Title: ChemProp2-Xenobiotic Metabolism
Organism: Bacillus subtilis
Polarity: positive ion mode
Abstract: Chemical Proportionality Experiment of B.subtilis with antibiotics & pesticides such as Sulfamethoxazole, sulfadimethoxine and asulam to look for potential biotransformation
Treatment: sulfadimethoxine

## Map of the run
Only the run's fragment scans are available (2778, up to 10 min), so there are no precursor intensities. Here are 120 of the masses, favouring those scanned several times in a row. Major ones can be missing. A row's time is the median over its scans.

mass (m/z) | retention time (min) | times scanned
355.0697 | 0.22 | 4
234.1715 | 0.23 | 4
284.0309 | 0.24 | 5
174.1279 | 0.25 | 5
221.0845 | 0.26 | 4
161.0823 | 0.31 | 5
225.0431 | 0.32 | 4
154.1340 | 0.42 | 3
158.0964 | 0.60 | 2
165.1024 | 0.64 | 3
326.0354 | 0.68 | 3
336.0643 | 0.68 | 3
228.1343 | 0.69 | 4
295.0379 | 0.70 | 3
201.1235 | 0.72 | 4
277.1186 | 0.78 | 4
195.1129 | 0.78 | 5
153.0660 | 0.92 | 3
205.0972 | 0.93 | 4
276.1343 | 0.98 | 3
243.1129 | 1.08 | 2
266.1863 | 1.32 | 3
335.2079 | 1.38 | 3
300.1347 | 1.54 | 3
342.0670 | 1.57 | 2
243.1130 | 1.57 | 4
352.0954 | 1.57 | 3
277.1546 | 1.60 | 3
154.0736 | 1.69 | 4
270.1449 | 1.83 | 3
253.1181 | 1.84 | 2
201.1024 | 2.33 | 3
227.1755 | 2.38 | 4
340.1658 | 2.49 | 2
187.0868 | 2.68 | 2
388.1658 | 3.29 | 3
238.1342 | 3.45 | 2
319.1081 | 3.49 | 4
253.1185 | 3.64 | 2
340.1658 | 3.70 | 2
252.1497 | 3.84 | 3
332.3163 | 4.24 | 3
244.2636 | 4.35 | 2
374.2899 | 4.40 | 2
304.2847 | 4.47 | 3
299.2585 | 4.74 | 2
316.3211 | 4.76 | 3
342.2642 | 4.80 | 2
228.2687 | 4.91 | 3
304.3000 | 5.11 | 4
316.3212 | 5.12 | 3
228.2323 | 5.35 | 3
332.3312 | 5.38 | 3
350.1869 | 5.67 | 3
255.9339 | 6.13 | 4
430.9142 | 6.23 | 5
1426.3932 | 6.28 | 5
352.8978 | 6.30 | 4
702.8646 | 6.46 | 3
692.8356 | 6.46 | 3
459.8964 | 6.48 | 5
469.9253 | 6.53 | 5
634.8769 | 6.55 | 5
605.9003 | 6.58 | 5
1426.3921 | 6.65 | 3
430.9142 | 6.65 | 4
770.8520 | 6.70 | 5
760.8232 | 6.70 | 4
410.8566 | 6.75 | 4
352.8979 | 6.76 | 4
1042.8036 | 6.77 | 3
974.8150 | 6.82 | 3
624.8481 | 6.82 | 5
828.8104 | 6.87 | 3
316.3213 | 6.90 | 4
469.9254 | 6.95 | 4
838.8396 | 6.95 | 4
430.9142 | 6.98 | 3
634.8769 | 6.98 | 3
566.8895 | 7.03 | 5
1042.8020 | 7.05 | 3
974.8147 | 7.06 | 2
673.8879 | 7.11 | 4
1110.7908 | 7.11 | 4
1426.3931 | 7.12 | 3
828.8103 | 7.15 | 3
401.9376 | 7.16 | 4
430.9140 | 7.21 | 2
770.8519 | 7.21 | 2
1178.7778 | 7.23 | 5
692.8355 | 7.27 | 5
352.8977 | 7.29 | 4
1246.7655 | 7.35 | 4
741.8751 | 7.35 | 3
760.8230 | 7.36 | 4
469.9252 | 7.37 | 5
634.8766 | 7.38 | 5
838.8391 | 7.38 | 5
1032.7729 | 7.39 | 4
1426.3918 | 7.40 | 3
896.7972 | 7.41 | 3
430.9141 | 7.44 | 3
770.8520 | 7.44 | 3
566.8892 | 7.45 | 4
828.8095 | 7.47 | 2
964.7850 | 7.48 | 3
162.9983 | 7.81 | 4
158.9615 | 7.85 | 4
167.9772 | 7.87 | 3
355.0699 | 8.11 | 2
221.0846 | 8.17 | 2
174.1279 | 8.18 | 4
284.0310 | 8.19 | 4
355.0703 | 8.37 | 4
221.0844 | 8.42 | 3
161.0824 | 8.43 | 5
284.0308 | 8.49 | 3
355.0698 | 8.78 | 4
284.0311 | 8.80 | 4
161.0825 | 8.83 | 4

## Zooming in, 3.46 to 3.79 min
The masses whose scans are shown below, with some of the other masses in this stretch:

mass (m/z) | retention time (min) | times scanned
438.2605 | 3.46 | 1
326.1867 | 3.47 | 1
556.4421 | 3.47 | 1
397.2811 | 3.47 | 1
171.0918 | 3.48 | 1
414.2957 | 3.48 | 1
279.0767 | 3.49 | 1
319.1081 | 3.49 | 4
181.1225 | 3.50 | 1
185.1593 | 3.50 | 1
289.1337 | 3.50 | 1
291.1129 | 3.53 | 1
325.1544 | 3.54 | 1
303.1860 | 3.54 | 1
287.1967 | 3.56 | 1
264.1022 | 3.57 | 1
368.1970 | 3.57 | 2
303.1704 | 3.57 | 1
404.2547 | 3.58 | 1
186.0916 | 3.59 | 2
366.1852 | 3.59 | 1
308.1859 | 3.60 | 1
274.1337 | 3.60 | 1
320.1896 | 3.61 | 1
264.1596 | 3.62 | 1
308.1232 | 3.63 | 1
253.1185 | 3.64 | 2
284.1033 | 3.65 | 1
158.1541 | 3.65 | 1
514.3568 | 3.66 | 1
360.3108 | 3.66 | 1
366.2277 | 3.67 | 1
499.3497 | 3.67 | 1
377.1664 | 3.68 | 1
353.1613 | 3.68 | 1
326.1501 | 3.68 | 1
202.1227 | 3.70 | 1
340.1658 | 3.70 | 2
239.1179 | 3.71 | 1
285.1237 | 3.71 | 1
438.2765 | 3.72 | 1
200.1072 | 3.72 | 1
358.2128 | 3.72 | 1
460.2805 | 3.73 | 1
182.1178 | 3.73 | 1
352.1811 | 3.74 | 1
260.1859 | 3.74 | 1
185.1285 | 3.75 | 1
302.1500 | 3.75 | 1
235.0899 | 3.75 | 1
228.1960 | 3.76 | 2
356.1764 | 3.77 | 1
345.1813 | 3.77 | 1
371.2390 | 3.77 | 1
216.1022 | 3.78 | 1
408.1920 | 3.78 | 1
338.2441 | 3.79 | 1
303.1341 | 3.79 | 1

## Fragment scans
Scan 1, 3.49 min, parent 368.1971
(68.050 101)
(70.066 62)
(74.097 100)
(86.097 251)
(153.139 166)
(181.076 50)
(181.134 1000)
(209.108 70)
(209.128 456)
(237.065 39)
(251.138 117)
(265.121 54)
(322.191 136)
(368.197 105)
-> Composition C21H26N3O3+; not identified further. (p = 0.95).
Peak formulas, by exact mass:
- 368.197: precursor
- 322.191: C20H24N3O+ (loss of CH2O2)
- 209.128: C11H17N2O2+
- 209.108: C14H13N2+
- 181.134: C10H17N2O+
- 181.076: C12H9N2+
- 153.139: C9H17N2+
- 86.097: C5H12N+
- 74.097: C4H12N+
- 70.066: C4H8N+
- 68.050: C4H6N+

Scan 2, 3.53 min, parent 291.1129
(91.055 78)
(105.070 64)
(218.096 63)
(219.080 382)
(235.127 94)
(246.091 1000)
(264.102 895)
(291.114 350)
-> Tentative composition C18H15N2O2+. (p = 0.83).
Peak formulas, by exact mass:
- 291.114: precursor
- 264.102: C17H14NO2+ (loss of HCN)
- 246.091: C17H12NO+ (loss of CH3NO)
- 219.080: C16H11O+ (loss of C2H4N2O)
- 105.070: C8H9+
- 91.055: C7H7+

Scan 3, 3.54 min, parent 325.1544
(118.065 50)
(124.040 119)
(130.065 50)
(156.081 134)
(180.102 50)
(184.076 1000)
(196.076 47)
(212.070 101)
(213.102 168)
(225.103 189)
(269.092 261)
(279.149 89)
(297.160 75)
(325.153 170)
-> Losses from the precursor: C4H8 to 269.092. Ranked ion formulas (unconfirmed): C19H21N2O3+ 0.77. Top candidate: [M+H]+ of C19H20N2O3. Under C19H21N2O3+: assigned product ions: 297.160 C18H21N2O2+, 279.149 C18H19N2O+, 269.092 C15H13N2O3+, 225.103 C14H13N2O+, 213.102 C13H13N2O+, 212.070 C13H10NO2+, 196.076 C13H10NO+, 184.076 C12H10NO+, 180.102 C10H14NO2+, 156.081 C11H10N+, 130.065 C9H8N+, 124.040 C6H6NO2+, 118.065 C8H8N+. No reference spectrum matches.

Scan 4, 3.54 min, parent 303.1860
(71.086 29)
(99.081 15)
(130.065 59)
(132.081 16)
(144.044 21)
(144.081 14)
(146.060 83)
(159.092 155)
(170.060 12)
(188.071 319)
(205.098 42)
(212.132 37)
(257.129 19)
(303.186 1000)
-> Low-mass fragments fit 159.092 C10H11N2+, 130.065 C9H8N+, 71.086 C5H11+. No formula scored well. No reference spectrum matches.

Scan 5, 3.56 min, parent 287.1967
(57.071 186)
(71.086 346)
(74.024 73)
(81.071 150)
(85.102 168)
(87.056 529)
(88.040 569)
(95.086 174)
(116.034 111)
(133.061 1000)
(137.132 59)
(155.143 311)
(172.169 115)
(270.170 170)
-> C14H27N2O4+; most likely C14H26N2O4 as [M+H]+. No structure assigned. (p = 0.99).
Chance of each structure for C14H26N2O4 [M+H]+:
- Asn-C10:0, CCCCCCCCCC(=O)NC(CC(N)=O)C(=O)O (in silico), p=11%
- 2-amino-4-(decanoylamino)-4-oxobutanoic acid, CCCCCCCCCC(=O)NC(=O)CC(N)C(=O)O, p=3%
- other, p=86%
Peak formulas, by exact mass:
- 270.170: C14H24NO4+ (loss of NH3)
- 172.169: C10H22NO+
- 155.143: C10H19O+
- 137.132: C10H17+
- 133.061: C4H9N2O3+
- 116.034: C4H6NO3+
- 95.086: C7H11+
- 88.040: C3H6NO2+
- 87.056: C3H7N2O+
- 85.102: C6H13+
- 81.071: C6H9+
- 74.024: C2H4NO2+
- 71.086: C5H11+
- 57.071: C4H9+

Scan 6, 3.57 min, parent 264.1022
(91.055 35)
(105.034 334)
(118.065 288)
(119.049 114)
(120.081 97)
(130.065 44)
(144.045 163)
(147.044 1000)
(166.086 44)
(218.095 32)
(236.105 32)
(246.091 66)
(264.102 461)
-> Composition C17H14NO2+; not identified further. (p = 1.00).
Peak formulas, by exact mass:
- 264.102: precursor
- 246.091: C17H12NO+ (loss of H2O)
- 147.044: C9H7O2+
- 144.045: C9H6NO+
- 130.065: C9H8N+
- 119.049: C8H7O+
- 118.065: C8H8N+
- 105.034: C7H5O+

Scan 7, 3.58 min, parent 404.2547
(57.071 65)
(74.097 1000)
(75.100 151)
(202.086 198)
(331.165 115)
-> Low-mass fragments fit 74.097 C4H12N+. Ranked ion formulas (unconfirmed): C22H34N3O4+ 0.19. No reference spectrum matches.

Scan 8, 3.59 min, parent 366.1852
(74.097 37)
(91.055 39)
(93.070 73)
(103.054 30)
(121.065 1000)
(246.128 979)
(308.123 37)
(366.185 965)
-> Tentative composition C26H24NO+. (p = 0.57).
Peak formulas, by exact mass:
- 366.185: precursor
- 246.128: C18H16N+
- 121.065: C8H9O+
- 93.070: C7H9+

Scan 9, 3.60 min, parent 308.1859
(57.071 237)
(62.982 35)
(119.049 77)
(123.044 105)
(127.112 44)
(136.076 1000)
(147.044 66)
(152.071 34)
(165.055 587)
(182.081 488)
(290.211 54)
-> Level 2: Tyr-C8:0 | C17H25NO4 | [M+H]+ | CCCCCCCC(=O)NC(Cc1ccc(O)cc1)C(=O)O A positional isomer or stereoisomer could give the same spectrum. Class: Organic acids and derivatives / Carboxylic acids and derivatives.
Peak formulas, by exact mass:
- 182.081: C9H12NO3+
- 165.055: C9H9O3+
- 147.044: C9H7O2+
- 136.076: C8H10NO+ tyrosine immonium
- 127.112: C8H15O+
- 123.044: C7H7O2+
- 119.049: C8H7O+
- 57.071: C4H9+

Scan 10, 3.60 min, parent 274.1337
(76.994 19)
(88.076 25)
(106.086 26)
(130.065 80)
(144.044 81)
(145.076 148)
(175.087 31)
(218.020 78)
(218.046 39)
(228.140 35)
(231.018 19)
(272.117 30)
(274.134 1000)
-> Low-mass fragments fit 88.076 C4H10NO+. No formula scored well. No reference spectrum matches.

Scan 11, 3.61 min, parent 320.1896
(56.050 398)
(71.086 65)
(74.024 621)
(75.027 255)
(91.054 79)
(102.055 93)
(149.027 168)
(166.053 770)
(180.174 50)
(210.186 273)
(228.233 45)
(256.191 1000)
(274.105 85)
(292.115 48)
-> C15H30NO4S+; most likely C15H29NO4S as [M+H]+. No structure assigned. (p = 0.95). Likely class: Carboxylic acids and derivatives.
Chance of each structure for C15H29NO4S [M+H]+:
- 2-(decanoylamino)-4-methylsulfinylbutanoic acid, CCCCCCCCCC(=O)NC(CCS(C)=O)C(=O)O (in silico), p=12%
- other, p=88%
Peak formulas, by exact mass:
- 256.191: C14H26NO3+ (loss of CH4OS)
- 228.233: C14H30NO+ (loss of CO3S)
- 210.186: C13H24NO+
- 180.174: C12H22N+
- 166.053: C5H12NO3S+
- 149.027: C5H9O3S+
- 102.055: C4H8NO2+
- 91.054: C7H7+
- 74.024: C2H4NO2+
- 71.086: C5H11+
- 56.050: C3H6N+

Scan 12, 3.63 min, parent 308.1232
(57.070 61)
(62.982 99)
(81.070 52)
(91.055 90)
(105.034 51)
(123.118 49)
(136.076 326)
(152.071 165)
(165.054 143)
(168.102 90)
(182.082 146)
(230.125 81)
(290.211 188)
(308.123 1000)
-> Low-mass fragments fit 168.102 C9H14NO2+, 152.071 C8H10NO2+, 136.076 C8H10NO+, 123.118 C9H15+, 91.055 C7H7+, 81.070 C6H9+, 57.070 C4H9+. No formula scored well. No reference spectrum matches.

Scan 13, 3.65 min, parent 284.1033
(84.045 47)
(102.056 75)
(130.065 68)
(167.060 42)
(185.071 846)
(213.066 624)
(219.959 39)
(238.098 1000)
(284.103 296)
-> C15H14N3O3+; most likely C15H13N3O3 as [M+H]+. No structure assigned. (p = 1.00).
Chance of each structure for C15H13N3O3 [M+H]+:
- 2-(9H-pyrido[3,4-b]indole-3-carbonylamino)propanoic acid, CC(NC(=O)c1cc2c(cn1)[nH]c1ccccc12)C(=O)O, p=29%
- CC(NC(=O)c1nccc2c1[nH]c1ccccc12)C(=O)O (in silico), p=15%
- other, p=56%
Peak formulas, by exact mass:
- 284.103: precursor
- 238.098: C14H12N3O+ (loss of CH2O2)
- 213.066: C12H9N2O2+ (loss of C3H5NO)
- 185.071: C11H9N2O+ (loss of C4H5NO2)
- 167.060: C11H7N2+
- 130.065: C9H8N+
- 102.056: C4H8NO2+
- 84.045: C4H6NO+

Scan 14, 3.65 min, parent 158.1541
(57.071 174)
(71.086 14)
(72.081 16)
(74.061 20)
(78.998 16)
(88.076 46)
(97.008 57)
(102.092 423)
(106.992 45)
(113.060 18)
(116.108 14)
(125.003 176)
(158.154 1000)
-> Composition C9H20NO+; not identified further. (p = 1.00).
Peak formulas, by exact mass:
- 158.154: precursor
- 102.092: C5H12NO+ (loss of C4H8)
- 88.076: C4H10NO+ (loss of C5H10)
- 74.061: C3H8NO+ (loss of C6H12)
- 57.071: C4H9+

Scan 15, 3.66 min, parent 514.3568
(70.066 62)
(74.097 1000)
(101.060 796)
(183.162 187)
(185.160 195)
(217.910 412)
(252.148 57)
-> Low-mass fragments fit 101.060 C5H9O2+, 74.097 C4H12N+. No formula scored well. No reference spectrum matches.

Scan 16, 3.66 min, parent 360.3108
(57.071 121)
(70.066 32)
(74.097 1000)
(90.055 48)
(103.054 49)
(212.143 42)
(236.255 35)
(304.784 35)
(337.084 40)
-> Tentative composition C20H42NO4+. (p = 0.78).
Peak formulas, by exact mass:
- 103.054: C8H7+
- 90.055: C3H8NO2+
- 74.097: C4H12N+
- 57.071: C4H9+

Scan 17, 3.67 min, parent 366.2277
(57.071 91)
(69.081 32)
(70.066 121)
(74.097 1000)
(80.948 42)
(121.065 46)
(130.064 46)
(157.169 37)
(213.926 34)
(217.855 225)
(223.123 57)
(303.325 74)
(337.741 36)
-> Low-mass fragments fit 74.097 C4H12N+, 70.066 C4H8N+. Ranked ion formulas (unconfirmed): C20H32NO5+ 0.35. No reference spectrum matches.

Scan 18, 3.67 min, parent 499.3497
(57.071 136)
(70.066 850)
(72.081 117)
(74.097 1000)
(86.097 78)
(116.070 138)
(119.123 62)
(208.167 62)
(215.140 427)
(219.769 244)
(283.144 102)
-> Low-mass fragments fit 86.097 C5H12N+, 72.081 C4H10N+. No formula scored well. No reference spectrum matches.

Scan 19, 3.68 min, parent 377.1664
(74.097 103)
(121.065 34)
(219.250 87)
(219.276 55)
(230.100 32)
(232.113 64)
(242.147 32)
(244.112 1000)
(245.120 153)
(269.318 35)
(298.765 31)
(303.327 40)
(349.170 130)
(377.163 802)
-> Low-mass fragments fit 74.097 C4H12N+. Ranked ion formulas (unconfirmed): C23H22FN2O2+ 0.12. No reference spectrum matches.

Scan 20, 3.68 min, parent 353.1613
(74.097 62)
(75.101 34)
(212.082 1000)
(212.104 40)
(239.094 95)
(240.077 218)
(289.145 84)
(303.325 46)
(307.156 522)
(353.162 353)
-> C19H21N4O3+; most likely C19H20N4O3 as [M+H]+. No structure assigned. (p = 0.72).
Peak formulas, by exact mass:
- 353.162: precursor
- 307.156: C18H19N4O+ (loss of CH2O2)
- 289.145: C18H17N4+ (loss of CH2O2 + H2O)
- 240.077: C13H10N3O2+
- 212.104: C9H14N3O3+
- 212.082: C12H10N3O+
- 74.097: C4H12N+

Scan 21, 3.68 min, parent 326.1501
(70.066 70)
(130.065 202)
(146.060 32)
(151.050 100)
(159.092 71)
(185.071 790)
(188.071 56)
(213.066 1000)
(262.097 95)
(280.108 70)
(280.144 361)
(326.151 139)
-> C18H20N3O3+; most likely C18H19N3O3 as [M+H]+. No structure assigned. (p = 0.95).
Peak formulas, by exact mass:
- 326.151: precursor
- 213.066: C12H9N2O2+
- 188.071: C11H10NO2+
- 185.071: C11H9N2O+
- 159.092: C10H11N2+
- 151.050: C7H7N2O2+
- 130.065: C9H8N+
- 70.066: C4H8N+

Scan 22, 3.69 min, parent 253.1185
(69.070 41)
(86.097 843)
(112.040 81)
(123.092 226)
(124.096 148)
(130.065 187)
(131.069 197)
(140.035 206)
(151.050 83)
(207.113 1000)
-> C12H17N2O4+; most likely C12H16N2O4 as [M+H]+. No structure assigned. (p = 0.96).
Chance of each structure for C12H16N2O4 [M+H]+:
- CCC(C)C(NC(=O)c1ncccc1O)C(=O)O, p=16%
- other, p=84%
Peak formulas, by exact mass:
- 207.113: C11H15N2O2+ (loss of CH2O2)
- 151.050: C7H7N2O2+
- 140.035: C6H6NO3+
- 130.065: C9H8N+
- 123.092: C7H11N2+
- 112.040: C5H6NO2+
- 86.097: C5H12N+
- 69.070: C5H9+

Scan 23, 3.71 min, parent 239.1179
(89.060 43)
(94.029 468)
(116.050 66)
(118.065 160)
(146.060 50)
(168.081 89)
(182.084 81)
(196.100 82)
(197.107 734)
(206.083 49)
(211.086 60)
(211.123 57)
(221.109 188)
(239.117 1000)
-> Composition C15H15N2O+; not identified further. (p = 1.00).
Peak formulas, by exact mass:
- 239.117: precursor
- 211.123: C14H15N2+ (loss of CO)
- 197.107: C13H13N2+ (loss of C2H2O)
- 196.100: C13H12N2+•
- 182.084: C12H10N2+•
- 168.081: C12H10N+ (loss of C3H5NO)
- 146.060: C9H8NO+ (loss of C6H7N)
- 118.065: C8H8N+
- 116.050: C8H6N+
- 94.029: C5H4NO+

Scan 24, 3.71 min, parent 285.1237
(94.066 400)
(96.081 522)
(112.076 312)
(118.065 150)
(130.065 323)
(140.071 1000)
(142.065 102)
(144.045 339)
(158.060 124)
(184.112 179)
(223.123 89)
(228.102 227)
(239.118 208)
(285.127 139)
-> C16H17N2O3+; most likely C16H16N2O3 as [M+H]+. No structure assigned. (p = 0.88).
Peak formulas, by exact mass:
- 285.127: precursor
- 239.118: C15H15N2O+ (loss of CH2O2)
- 228.102: C14H14NO2+ (loss of C2H3NO)
- 223.123: C15H15N2+ (loss of CH2O3)
- 184.112: C13H14N+
- 158.060: C10H8NO+
- 144.045: C9H6NO+
- 142.065: C10H8N+
- 140.071: C7H10NO2+
- 130.065: C9H8N+
- 118.065: C8H8N+
- 112.076: C6H10NO+
- 96.081: C6H10N+
- 94.066: C6H8N+

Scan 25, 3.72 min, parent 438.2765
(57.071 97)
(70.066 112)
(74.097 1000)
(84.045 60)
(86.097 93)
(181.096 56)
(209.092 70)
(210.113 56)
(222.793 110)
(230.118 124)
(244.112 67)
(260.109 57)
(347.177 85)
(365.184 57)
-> Low-mass fragments fit 86.097 C5H12N+, 84.045 C4H6NO+, 70.066 C4H8N+. No formula scored well. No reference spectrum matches.

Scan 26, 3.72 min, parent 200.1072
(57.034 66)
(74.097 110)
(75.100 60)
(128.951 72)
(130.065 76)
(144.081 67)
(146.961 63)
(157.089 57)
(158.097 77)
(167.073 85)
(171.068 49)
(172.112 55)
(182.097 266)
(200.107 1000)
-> C13H14NO+; most likely C13H13NO as [M+H]+. No structure assigned. (p = 0.82).
Chance of each structure for C13H13NO [M+H]+:
- 1-(1H-indol-3-yl)pent-1-en-3-one, CCC(=O)C=Cc1c[nH]c2ccccc12, p=38%
- 4-(1H-indol-3-yl)-3-methylbut-3-en-2-one, CC(=O)C(C)=Cc1c[nH]c2ccccc12, p=4%
- 2-(1H-indol-3-ylmethylidene)butanal, CCC(C=O)=Cc1c[nH]c2ccccc12, p=3%
- other, p=55%
Peak formulas, by exact mass:
- 200.107: precursor
- 182.097: C13H12N+ (loss of H2O)
- 172.112: C12H14N+ (loss of CO)
- 171.068: C11H9NO+•
- 167.073: C12H9N+•
- 158.097: C11H12N+ (loss of C2H2O)
- 157.089: C11H11N+•
- 144.081: C10H10N+ (loss of C3H4O)
- 130.065: C9H8N+ (loss of C4H6O)
- 57.034: C3H5O+

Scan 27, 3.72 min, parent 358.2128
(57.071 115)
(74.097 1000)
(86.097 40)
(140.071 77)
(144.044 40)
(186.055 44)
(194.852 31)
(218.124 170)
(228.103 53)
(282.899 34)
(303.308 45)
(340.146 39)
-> Tentative composition C20H28N3O3+. (p = 0.66).
Peak formulas, by exact mass:
- 228.103: C14H14NO2+
- 186.055: C11H8NO2+
- 144.044: C9H6NO+
- 140.071: C7H10NO2+
- 86.097: C5H12N+
- 74.097: C4H12N+
- 57.071: C4H9+

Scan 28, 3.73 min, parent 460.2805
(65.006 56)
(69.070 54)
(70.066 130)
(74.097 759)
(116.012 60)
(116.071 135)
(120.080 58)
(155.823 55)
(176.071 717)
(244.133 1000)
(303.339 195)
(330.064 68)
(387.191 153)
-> Low-mass fragments fit 116.071 C5H10NO2+, 70.066 C4H8N+, 69.070 C5H9+. No formula scored well. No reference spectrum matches.

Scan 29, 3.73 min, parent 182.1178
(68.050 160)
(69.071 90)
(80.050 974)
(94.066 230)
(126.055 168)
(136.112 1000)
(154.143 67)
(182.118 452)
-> C10H16NO2+; most likely C10H15NO2 as [M+H]+. No structure assigned. (p = 0.97). Likely class: Carboxylic acids and derivatives.
Chance of each structure for C10H15NO2 [M+H]+:
- 4-methyl-2-(1h-pyrrol-1-yl)pentanoic acid, CC(C)CC(C(=O)O)n1cccc1, p=24%
- 3-methyl-2-pyrrol-1-ylpentanoic acid, CCC(C)C(C(=O)O)n1cccc1, p=6%
- other, p=70%
Peak formulas, by exact mass:
- 182.118: precursor
- 136.112: C9H14N+ (loss of CH2O2)
- 126.055: C6H8NO2+ (loss of C4H8)
- 94.066: C6H8N+ (loss of C4H8O2)
- 80.050: C5H6N+
- 69.071: C5H9+
- 68.050: C4H6N+

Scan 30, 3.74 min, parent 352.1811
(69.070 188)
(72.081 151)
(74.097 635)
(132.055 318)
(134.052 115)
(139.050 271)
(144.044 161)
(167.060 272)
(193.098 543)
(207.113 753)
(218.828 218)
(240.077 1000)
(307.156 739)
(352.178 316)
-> Low-mass fragments fit 139.050 C6H7N2O2+, 69.070 C5H9+. No formula scored well. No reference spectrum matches.

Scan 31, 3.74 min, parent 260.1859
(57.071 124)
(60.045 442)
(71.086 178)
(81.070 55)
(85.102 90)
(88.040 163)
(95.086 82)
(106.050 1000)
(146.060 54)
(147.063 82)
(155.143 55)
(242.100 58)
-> C13H25NO4, seen as [M+H]+. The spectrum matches Ser-C10:0, CCCCCCCCCC(=O)NC(CO)C(=O)O (MSI level 2).
Peak formulas, by exact mass:
- 155.143: C10H19O+
- 106.050: C3H8NO3+
- 95.086: C7H11+
- 88.040: C3H6NO2+
- 85.102: C6H13+
- 81.070: C6H9+
- 71.086: C5H11+
- 60.045: C2H6NO+
- 57.071: C4H9+

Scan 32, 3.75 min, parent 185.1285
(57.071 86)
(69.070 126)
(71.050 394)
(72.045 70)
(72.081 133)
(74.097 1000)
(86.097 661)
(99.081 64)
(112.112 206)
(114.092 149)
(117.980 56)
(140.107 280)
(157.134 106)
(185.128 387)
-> C9H17N2O2+; most likely C9H16N2O2 as [M+H]+. No structure assigned. (p = 0.78). Likely class: Carboxylic acids and derivatives.
Peak formulas, by exact mass:
- 185.128: precursor
- 157.134: C8H17N2O+ (loss of CO)
- 140.107: C8H14NO+ (loss of CH3NO)
- 114.092: C6H12NO+ (loss of C3H5NO)
- 112.112: C7H14N+ (loss of C2H3NO2)
- 99.081: C6H11O+ (loss of C3H6N2O)
- 86.097: C5H12N+ (loss of C4H5NO2)
- 74.097: C4H12N+
- 72.081: C4H10N+
- 72.045: C3H6NO+
- 71.050: C4H7O+
- 69.070: C5H9+
- 57.071: C4H9+

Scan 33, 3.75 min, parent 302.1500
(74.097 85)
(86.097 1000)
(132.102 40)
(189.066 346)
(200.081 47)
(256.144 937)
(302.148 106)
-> C16H20N3O3+; most likely C16H19N3O3 as [M+H]+. No structure assigned. (p = 0.99). Likely class: Carboxylic acids and derivatives.
Chance of each structure for C16H19N3O3 [M+H]+:
- CC(C)CC(NC(=O)c1cc(-c2ccccc2)n[nH]1)C(=O)O, p=14%
- CC(C)CC(NC(=O)C(C#N)=CNc1ccccc1)C(=O)O, p=5%
- CC(C)CC(NC(=O)c1ccn(-c2ccccc2)n1)C(=O)O, p=5%
- other, p=76%
Peak formulas, by exact mass:
- 302.148: precursor
- 256.144: C15H18N3O+ (loss of CH2O2)
- 189.066: C10H9N2O2+
- 86.097: C5H12N+
- 74.097: C4H12N+

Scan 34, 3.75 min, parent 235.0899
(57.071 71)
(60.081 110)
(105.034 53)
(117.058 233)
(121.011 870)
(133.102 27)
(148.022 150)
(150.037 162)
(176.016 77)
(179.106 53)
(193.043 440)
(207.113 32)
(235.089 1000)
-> Losses from the precursor: C3H6 to 193.043. Ranked ion formulas (unconfirmed): C12H15N2OS+ 0.84. Top candidate: [M+H]+ of C12H14N2OS. Under C12H15N2OS+: assigned ions: 193.043 C9H9N2OS+, 176.016 C9H6NOS+, 150.037 C8H8NS+, 148.022 C8H6NS+, 121.011 C7H5S+, 105.034 C7H5O+, 60.081 C3H10N+, 57.071 C4H9+. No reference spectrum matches.

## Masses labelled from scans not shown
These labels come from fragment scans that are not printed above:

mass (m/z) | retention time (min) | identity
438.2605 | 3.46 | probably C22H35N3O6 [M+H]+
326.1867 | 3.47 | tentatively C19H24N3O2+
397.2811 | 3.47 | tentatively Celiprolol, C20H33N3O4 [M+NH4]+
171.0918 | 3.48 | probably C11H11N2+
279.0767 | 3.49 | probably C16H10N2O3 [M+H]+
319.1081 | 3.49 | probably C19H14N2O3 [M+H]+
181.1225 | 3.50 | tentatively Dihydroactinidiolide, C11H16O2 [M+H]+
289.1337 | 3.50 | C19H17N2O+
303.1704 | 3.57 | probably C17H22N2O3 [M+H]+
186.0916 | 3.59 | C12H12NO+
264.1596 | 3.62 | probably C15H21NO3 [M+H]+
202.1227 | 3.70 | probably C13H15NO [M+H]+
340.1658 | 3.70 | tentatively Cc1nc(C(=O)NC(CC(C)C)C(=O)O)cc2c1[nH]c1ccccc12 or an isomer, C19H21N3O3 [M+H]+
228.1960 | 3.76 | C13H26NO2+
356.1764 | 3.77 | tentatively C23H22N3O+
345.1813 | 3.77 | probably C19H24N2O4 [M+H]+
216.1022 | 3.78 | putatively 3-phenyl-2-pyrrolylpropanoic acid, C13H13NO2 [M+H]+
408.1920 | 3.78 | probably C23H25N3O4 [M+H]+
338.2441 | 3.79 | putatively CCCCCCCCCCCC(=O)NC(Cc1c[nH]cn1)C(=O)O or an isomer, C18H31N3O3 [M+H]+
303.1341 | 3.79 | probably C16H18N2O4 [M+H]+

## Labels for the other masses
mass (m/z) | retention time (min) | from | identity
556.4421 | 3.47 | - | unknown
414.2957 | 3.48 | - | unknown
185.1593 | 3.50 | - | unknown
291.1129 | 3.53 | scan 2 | tentatively C18H15N2O2+
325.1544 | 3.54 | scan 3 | unknown
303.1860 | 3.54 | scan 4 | unknown
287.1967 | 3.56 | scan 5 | probably C14H26N2O4 [M+H]+
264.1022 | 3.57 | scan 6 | C17H14NO2+
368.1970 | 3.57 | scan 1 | C21H26N3O3+
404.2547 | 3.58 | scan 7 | unknown
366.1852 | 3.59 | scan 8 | tentatively C26H24NO+
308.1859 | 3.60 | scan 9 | putatively Tyr-C8:0, C17H25NO4 [M+H]+
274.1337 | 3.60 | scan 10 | unknown
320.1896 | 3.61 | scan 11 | probably C15H29NO4S [M+H]+
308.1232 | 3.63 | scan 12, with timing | probably [M+2Na-H]+ of the molecule that gives 264.1596 (C15H21NO3)
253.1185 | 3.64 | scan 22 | probably C12H16N2O4 [M+H]+
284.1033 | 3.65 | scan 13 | probably C15H13N3O3 [M+H]+
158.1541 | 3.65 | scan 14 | C9H20NO+
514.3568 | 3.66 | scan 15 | unknown
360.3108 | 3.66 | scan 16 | tentatively C20H42NO4+
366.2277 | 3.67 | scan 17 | unknown
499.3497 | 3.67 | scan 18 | unknown
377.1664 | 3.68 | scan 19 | unknown
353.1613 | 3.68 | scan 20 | probably C19H20N4O3 [M+H]+
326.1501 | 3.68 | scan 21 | probably C18H19N3O3 [M+H]+
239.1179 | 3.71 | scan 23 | C15H15N2O+
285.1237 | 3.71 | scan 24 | probably C16H16N2O3 [M+H]+
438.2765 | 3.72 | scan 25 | unknown
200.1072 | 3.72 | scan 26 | probably C13H13NO [M+H]+
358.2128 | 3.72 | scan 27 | tentatively C20H28N3O3+
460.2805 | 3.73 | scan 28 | unknown
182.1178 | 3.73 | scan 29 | probably C10H15NO2 [M+H]+
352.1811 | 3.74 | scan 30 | unknown
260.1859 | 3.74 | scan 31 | putatively Ser-C10:0, C13H25NO4 [M+H]+
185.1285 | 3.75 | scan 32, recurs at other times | probably C9H16N2O2 [M+H]+ (perhaps background, or a peak's tail)
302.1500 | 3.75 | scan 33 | probably C16H19N3O3 [M+H]+
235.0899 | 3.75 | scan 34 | unknown
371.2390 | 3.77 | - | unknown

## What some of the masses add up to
- At 3.62 min, 2 masses probably come from one molecule, C15H21NO3: 264.1596 [M+H]+ and 308.1232 [M+2Na-H]+.